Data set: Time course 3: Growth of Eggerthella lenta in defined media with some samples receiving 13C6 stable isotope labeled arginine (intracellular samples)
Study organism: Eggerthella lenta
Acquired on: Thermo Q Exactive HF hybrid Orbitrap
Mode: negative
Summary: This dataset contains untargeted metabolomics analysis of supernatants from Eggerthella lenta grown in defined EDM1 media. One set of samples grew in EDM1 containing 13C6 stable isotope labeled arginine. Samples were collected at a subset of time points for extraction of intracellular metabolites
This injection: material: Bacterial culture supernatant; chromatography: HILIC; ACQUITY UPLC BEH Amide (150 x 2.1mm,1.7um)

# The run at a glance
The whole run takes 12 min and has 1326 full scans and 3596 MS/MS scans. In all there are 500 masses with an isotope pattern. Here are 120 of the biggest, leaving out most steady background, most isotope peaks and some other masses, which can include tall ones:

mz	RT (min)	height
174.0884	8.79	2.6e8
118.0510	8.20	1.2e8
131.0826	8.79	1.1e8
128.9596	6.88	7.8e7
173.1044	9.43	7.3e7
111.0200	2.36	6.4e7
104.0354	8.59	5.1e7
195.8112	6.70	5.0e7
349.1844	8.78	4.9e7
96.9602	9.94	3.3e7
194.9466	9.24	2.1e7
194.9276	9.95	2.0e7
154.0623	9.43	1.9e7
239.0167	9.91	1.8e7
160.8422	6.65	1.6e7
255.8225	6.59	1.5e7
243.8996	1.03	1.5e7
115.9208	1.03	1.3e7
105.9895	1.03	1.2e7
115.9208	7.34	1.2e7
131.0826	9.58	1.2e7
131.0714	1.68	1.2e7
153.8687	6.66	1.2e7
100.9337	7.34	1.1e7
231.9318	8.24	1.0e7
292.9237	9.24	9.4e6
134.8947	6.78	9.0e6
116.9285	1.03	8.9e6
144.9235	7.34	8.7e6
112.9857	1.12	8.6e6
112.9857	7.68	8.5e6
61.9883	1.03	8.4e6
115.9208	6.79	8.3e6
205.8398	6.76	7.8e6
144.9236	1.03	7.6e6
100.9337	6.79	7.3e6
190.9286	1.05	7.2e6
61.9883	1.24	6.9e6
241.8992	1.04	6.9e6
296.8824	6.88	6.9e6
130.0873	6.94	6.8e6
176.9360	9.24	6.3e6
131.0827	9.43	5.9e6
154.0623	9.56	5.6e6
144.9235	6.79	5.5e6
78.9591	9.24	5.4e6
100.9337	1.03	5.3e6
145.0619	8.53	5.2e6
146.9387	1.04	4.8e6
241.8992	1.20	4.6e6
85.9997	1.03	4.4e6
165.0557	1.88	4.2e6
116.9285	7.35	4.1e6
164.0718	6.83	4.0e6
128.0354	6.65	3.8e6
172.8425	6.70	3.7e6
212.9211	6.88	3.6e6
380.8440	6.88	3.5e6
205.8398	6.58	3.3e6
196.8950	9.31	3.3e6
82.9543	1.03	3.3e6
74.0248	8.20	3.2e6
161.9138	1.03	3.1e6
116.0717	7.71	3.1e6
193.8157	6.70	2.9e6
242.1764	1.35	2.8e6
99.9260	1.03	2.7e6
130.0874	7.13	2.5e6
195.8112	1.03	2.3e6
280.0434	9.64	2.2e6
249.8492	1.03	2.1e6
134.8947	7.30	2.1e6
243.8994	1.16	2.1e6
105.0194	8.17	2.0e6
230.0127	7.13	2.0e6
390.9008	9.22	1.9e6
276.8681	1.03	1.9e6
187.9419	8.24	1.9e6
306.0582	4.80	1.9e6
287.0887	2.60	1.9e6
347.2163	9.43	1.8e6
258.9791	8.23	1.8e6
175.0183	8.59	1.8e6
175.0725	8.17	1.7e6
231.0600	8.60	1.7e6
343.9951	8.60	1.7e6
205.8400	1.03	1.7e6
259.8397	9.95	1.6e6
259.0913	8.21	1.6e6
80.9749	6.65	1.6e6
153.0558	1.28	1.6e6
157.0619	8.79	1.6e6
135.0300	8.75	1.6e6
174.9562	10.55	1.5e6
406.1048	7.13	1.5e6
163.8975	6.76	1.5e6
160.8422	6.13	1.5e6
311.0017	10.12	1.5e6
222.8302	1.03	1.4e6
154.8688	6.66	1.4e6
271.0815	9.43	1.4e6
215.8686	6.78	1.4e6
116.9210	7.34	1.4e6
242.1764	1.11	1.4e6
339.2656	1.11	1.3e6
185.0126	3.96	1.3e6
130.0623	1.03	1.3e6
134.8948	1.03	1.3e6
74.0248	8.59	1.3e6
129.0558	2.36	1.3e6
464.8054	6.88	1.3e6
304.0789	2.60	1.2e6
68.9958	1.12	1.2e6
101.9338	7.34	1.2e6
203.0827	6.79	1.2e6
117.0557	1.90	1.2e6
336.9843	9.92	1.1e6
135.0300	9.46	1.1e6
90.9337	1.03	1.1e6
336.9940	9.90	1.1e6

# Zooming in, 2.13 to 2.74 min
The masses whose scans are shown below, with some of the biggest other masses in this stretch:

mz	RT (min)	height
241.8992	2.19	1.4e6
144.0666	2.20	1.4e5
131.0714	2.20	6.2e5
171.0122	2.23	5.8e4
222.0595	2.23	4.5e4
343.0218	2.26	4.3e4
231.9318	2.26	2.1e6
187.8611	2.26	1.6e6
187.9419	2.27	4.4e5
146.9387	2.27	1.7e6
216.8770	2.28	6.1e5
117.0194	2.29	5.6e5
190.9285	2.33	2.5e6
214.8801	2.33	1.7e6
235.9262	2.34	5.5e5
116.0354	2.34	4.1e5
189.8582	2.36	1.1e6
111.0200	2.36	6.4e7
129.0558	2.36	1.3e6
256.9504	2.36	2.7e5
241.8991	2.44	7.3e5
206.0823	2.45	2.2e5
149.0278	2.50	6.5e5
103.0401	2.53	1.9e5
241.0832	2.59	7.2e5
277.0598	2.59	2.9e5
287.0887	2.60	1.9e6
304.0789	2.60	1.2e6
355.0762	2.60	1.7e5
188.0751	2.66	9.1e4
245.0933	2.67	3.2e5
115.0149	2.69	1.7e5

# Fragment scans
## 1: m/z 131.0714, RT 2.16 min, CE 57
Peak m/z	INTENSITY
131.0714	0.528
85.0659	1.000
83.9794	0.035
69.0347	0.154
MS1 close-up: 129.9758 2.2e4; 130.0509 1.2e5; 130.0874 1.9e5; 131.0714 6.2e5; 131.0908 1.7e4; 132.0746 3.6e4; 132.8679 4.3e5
The ion is C6H11O3-. (p = 1.00). Class: Fatty Acyls.
Annotated peaks:
131.0714: precursor
85.0659: C5H9O-
69.0347: C4H5O-

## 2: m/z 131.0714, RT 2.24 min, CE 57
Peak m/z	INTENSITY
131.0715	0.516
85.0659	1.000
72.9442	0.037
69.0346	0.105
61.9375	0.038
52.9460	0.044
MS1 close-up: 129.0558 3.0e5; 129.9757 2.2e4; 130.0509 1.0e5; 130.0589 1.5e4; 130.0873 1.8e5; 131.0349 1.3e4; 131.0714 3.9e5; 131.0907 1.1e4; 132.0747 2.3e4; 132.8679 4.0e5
The ion is C6H11O3-. (p = 1.00). Class: Fatty Acyls.
Annotated peaks:
131.0715: precursor
85.0659: C5H9O-
69.0346: C4H5O-

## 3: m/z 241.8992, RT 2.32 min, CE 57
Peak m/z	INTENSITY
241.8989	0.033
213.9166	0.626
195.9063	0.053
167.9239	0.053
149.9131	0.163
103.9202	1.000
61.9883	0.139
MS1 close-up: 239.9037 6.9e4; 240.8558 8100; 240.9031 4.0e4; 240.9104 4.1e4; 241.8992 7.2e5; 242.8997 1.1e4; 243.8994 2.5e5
Likely inorganic or metal-containing ion. (p = 0.80)

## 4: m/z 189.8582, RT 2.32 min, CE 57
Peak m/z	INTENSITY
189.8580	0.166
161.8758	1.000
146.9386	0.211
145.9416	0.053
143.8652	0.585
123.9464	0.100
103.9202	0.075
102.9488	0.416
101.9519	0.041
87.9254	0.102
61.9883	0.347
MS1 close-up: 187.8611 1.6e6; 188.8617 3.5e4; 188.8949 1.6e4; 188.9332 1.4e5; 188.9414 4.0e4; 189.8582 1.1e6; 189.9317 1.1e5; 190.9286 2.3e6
Likely inorganic or metal-containing ion. (p = 0.80)

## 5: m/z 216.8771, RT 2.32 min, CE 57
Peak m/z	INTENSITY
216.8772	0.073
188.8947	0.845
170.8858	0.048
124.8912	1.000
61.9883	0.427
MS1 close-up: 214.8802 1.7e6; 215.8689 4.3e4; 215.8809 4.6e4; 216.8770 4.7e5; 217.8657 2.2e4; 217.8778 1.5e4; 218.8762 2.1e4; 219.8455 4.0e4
Likely inorganic or metal-containing ion. (p = 0.80)

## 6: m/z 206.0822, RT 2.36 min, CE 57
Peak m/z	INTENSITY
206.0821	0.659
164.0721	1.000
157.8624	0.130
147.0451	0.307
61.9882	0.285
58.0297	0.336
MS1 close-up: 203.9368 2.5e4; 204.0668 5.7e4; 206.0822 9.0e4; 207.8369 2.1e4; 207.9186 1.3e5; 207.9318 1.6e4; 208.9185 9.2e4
The ion is C11H12NO3-. (p = 0.99). Class: Carboxylic acids and derivatives.
Annotated peaks:
206.0821: precursor
164.0721: C9H10NO2-
147.0451: C9H7O2-
58.0297: C2H4NO-

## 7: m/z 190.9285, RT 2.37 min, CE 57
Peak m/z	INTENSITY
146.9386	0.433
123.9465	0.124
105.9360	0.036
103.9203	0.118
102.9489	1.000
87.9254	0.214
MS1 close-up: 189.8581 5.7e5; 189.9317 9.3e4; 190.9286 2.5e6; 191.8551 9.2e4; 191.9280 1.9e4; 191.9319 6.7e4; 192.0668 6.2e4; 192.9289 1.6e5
Likely inorganic or metal-containing ion. (p = 0.80)

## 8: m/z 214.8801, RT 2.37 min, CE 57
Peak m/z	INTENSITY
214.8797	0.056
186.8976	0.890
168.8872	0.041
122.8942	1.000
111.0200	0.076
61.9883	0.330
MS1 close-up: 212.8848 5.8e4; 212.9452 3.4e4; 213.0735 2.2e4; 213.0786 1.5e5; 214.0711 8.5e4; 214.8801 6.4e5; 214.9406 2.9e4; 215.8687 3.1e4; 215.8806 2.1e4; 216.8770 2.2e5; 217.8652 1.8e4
Likely inorganic or metal-containing ion. (p = 0.80)

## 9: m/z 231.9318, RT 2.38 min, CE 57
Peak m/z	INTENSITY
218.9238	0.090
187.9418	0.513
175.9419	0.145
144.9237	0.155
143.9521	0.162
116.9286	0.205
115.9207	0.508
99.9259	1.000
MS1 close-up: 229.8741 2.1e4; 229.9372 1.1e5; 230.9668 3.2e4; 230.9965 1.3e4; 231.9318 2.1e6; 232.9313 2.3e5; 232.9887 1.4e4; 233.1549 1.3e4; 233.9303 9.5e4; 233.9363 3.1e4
Likely inorganic or metal-containing ion. (p = 0.80)

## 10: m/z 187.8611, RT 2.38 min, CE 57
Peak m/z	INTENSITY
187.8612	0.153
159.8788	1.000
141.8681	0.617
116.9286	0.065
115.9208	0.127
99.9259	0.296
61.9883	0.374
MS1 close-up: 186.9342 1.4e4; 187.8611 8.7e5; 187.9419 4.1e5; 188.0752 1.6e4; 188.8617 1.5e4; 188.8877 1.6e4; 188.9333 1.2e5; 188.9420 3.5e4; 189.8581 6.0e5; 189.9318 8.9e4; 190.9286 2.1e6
Likely inorganic or metal-containing ion. (p = 0.80)

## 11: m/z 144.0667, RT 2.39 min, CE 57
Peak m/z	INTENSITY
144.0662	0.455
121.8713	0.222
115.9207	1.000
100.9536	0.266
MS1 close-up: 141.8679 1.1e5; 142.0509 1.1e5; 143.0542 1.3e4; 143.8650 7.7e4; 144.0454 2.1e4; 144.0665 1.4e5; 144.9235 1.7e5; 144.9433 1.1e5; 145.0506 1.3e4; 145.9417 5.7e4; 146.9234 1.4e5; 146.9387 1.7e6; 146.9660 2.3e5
The ion is C6H10NO3-. This scan alone may not settle the call.

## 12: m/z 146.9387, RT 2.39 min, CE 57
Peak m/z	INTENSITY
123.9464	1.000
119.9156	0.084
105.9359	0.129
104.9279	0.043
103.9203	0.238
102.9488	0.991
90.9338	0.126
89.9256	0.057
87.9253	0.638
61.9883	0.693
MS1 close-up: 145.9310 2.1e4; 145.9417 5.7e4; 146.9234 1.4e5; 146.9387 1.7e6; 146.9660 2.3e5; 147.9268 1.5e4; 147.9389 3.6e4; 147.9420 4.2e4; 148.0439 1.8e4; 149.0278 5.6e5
Likely inorganic or metal-containing ion. (p = 0.80)

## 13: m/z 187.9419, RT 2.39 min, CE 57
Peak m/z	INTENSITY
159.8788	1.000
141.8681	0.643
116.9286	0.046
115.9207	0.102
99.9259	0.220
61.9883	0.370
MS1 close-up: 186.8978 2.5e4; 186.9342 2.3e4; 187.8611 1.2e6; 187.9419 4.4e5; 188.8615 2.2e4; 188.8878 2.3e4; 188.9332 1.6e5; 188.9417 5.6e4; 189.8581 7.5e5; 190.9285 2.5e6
Likely inorganic or metal-containing ion. (p = 0.80) The spectrum may be mixed.

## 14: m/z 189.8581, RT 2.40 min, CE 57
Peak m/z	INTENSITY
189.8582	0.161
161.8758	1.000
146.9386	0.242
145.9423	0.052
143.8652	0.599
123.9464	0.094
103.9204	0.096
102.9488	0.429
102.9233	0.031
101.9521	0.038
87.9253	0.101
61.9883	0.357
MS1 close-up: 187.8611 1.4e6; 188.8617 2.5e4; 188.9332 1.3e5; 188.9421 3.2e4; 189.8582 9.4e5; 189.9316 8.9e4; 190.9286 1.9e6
Likely inorganic or metal-containing ion. (p = 0.80)

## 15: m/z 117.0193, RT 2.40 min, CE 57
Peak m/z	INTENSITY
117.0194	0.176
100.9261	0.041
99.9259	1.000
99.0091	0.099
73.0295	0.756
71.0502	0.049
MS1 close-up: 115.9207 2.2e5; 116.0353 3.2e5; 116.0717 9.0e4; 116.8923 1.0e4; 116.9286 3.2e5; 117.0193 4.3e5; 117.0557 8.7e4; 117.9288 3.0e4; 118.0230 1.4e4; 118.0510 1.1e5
[M-H]- of C4H6O4, probably Succinic acid, O=C(O)CCC(=O)O. The spectrum may be mixed.

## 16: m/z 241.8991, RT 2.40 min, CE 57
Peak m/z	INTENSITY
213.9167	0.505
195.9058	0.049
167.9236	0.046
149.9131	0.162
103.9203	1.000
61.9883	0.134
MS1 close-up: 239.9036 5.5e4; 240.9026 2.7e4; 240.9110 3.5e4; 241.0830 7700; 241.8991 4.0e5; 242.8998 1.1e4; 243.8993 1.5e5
Likely inorganic or metal-containing ion. (p = 0.80)

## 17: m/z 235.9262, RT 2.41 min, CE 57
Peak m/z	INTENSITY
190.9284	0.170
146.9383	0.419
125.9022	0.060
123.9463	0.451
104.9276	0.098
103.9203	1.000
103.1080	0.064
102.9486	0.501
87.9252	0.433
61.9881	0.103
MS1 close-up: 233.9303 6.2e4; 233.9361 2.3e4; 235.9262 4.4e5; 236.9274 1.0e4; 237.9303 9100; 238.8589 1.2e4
Likely inorganic or metal-containing ion. (p = 0.80)

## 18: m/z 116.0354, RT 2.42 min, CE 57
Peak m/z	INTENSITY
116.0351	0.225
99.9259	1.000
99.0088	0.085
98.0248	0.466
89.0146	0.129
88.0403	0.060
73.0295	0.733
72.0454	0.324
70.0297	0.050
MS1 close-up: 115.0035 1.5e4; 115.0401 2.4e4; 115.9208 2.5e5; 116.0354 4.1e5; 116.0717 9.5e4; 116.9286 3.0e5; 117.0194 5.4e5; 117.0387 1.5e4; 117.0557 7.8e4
The ion is C4H6NO3-. (p = 1.00).
Annotated peaks:
116.0351: precursor
99.0088: C4H3O3-
98.0248: C4H4NO2-
88.0403: C3H6NO2-
73.0295: C3H5O2-
72.0454: C3H6NO-
70.0297: C3H4NO-

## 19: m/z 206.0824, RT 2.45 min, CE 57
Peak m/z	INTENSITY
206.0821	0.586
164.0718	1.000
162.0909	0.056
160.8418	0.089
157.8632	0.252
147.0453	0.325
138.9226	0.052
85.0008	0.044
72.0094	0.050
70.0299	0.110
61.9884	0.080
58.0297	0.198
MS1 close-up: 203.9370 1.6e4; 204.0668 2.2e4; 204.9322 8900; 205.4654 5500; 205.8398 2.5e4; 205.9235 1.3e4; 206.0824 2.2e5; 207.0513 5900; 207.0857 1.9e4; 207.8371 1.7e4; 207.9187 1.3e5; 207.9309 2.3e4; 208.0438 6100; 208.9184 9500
[M-H]-, C11H13NO3, CC(O)=NC(Cc1ccccc1)C(=O)O, N-acetylphenylalanine [level 2]. Class: Organic acids and derivatives > Carboxylic acids and derivatives.
Annotated peaks:
206.0821: precursor
164.0718: C9H10NO2-
147.0453: C9H7O2- from *C(Cc1ccccc1)C(=O)O
72.0094: C2H2NO2-
70.0299: C3H4NO-
58.0297: C2H4NO-

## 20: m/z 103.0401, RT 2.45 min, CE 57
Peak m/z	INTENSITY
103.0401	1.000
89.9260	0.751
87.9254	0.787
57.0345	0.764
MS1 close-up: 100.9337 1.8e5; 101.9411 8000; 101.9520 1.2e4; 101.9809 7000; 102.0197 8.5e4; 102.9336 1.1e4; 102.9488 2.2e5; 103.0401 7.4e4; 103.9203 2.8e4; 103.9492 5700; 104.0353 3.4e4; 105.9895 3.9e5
The ion is C4H7O3-. The spectrum may be mixed.

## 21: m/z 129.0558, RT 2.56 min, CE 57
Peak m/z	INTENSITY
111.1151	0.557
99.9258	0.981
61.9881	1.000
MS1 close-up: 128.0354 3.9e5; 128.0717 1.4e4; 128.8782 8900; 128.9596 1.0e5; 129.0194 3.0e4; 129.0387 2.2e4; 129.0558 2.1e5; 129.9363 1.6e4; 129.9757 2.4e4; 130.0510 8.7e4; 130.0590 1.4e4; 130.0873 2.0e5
Tentative composition C6H9O3-. Much of the strong signal is not assigned to this ion.

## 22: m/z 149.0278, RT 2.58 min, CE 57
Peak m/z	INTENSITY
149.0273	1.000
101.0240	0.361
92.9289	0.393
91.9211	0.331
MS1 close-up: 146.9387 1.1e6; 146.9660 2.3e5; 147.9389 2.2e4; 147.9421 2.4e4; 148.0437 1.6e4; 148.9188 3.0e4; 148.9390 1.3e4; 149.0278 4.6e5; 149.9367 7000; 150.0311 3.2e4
Tentative composition C5H9O3S-. This scan alone may not settle the call.

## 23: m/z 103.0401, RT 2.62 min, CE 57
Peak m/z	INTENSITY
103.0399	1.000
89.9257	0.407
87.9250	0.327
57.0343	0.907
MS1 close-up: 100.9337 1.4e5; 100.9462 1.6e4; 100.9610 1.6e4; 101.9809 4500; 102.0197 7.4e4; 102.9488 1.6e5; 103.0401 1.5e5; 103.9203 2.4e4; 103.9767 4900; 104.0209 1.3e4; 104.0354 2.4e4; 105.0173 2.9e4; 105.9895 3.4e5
The ion is C4H7O3-. (p = 1.00).
Annotated peaks:
103.0399: precursor
57.0343: C3H5O-

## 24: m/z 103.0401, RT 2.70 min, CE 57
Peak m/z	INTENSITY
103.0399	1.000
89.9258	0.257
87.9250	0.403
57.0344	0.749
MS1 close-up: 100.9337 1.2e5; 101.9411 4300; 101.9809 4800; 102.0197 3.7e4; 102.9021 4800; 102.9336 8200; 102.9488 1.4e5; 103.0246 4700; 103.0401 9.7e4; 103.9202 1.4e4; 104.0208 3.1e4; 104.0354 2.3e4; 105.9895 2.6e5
The ion is C4H7O3-. (p = 1.00).
Annotated peaks:
103.0399: precursor
57.0344: C3H5O-

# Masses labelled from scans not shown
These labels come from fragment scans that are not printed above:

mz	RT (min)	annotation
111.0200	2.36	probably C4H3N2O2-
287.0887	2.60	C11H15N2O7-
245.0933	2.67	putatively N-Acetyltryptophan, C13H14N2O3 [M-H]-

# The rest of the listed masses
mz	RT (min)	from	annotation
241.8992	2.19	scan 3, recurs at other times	probably an inorganic or metal-containing ion (perhaps background, or a peak's tail)
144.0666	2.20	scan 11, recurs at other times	probably C6H10NO3- (perhaps background, or a peak's tail)
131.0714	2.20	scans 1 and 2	C6H11O3-
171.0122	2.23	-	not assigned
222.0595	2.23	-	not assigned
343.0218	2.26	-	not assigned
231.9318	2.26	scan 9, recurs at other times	probably an inorganic or metal-containing ion (perhaps background, or a peak's tail)
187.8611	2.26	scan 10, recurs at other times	probably an inorganic or metal-containing ion (perhaps background, or a peak's tail)
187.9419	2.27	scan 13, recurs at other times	probably an inorganic or metal-containing ion (perhaps background, or a peak's tail)
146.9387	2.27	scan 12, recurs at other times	probably an inorganic or metal-containing ion (perhaps background, or a peak's tail)
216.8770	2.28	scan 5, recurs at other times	probably an inorganic or metal-containing ion (perhaps background, or a peak's tail)
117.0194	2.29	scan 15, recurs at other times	likely Succinic acid, C4H6O4 [M-H]- (the spectrum may be mixed) (perhaps background, or a peak's tail)
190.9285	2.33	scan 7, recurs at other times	probably an inorganic or metal-containing ion (perhaps background, or a peak's tail)
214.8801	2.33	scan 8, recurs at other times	probably an inorganic or metal-containing ion (perhaps background, or a peak's tail)
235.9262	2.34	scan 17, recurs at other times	probably an inorganic or metal-containing ion (perhaps background, or a peak's tail)
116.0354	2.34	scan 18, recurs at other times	C4H6NO3- (perhaps background, or a peak's tail)
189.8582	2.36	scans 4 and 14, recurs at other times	probably an inorganic or metal-containing ion (perhaps background, or a peak's tail)
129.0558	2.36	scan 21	tentatively C6H9O3- (the spectrum may be mixed)
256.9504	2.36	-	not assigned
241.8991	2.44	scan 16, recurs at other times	probably an inorganic or metal-containing ion (perhaps background, or a peak's tail)
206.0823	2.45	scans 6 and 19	putatively N-acetylphenylalanine, C11H13NO3 [M-H]-
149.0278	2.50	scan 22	tentatively C5H9O3S-
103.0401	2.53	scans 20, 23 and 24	probably C4H7O3- (the spectrum may be mixed)
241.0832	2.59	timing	probably [M-H]- of the molecule that gives 287.0887 (C10H14N2O5)
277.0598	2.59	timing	probably [M+Cl]- of the molecule that gives 287.0887 (C10H14N2O5)
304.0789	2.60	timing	probably [M+NO3]- of the molecule that gives 287.0887 (C10H14N2O5)
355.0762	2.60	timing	probably [M+HCOO+HCOONa]- of the molecule that gives 287.0887 (C10H14N2O5)
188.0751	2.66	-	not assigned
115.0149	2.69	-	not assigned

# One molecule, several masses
- At 2.60 min, 5 masses probably come from one molecule, C10H14N2O5: 287.0887 [M+HCOO]-, 241.0832 [M-H]-, 277.0598 [M+Cl]-, 304.0789 [M+NO3]- and 355.0762 [M+HCOO+HCOONa]-.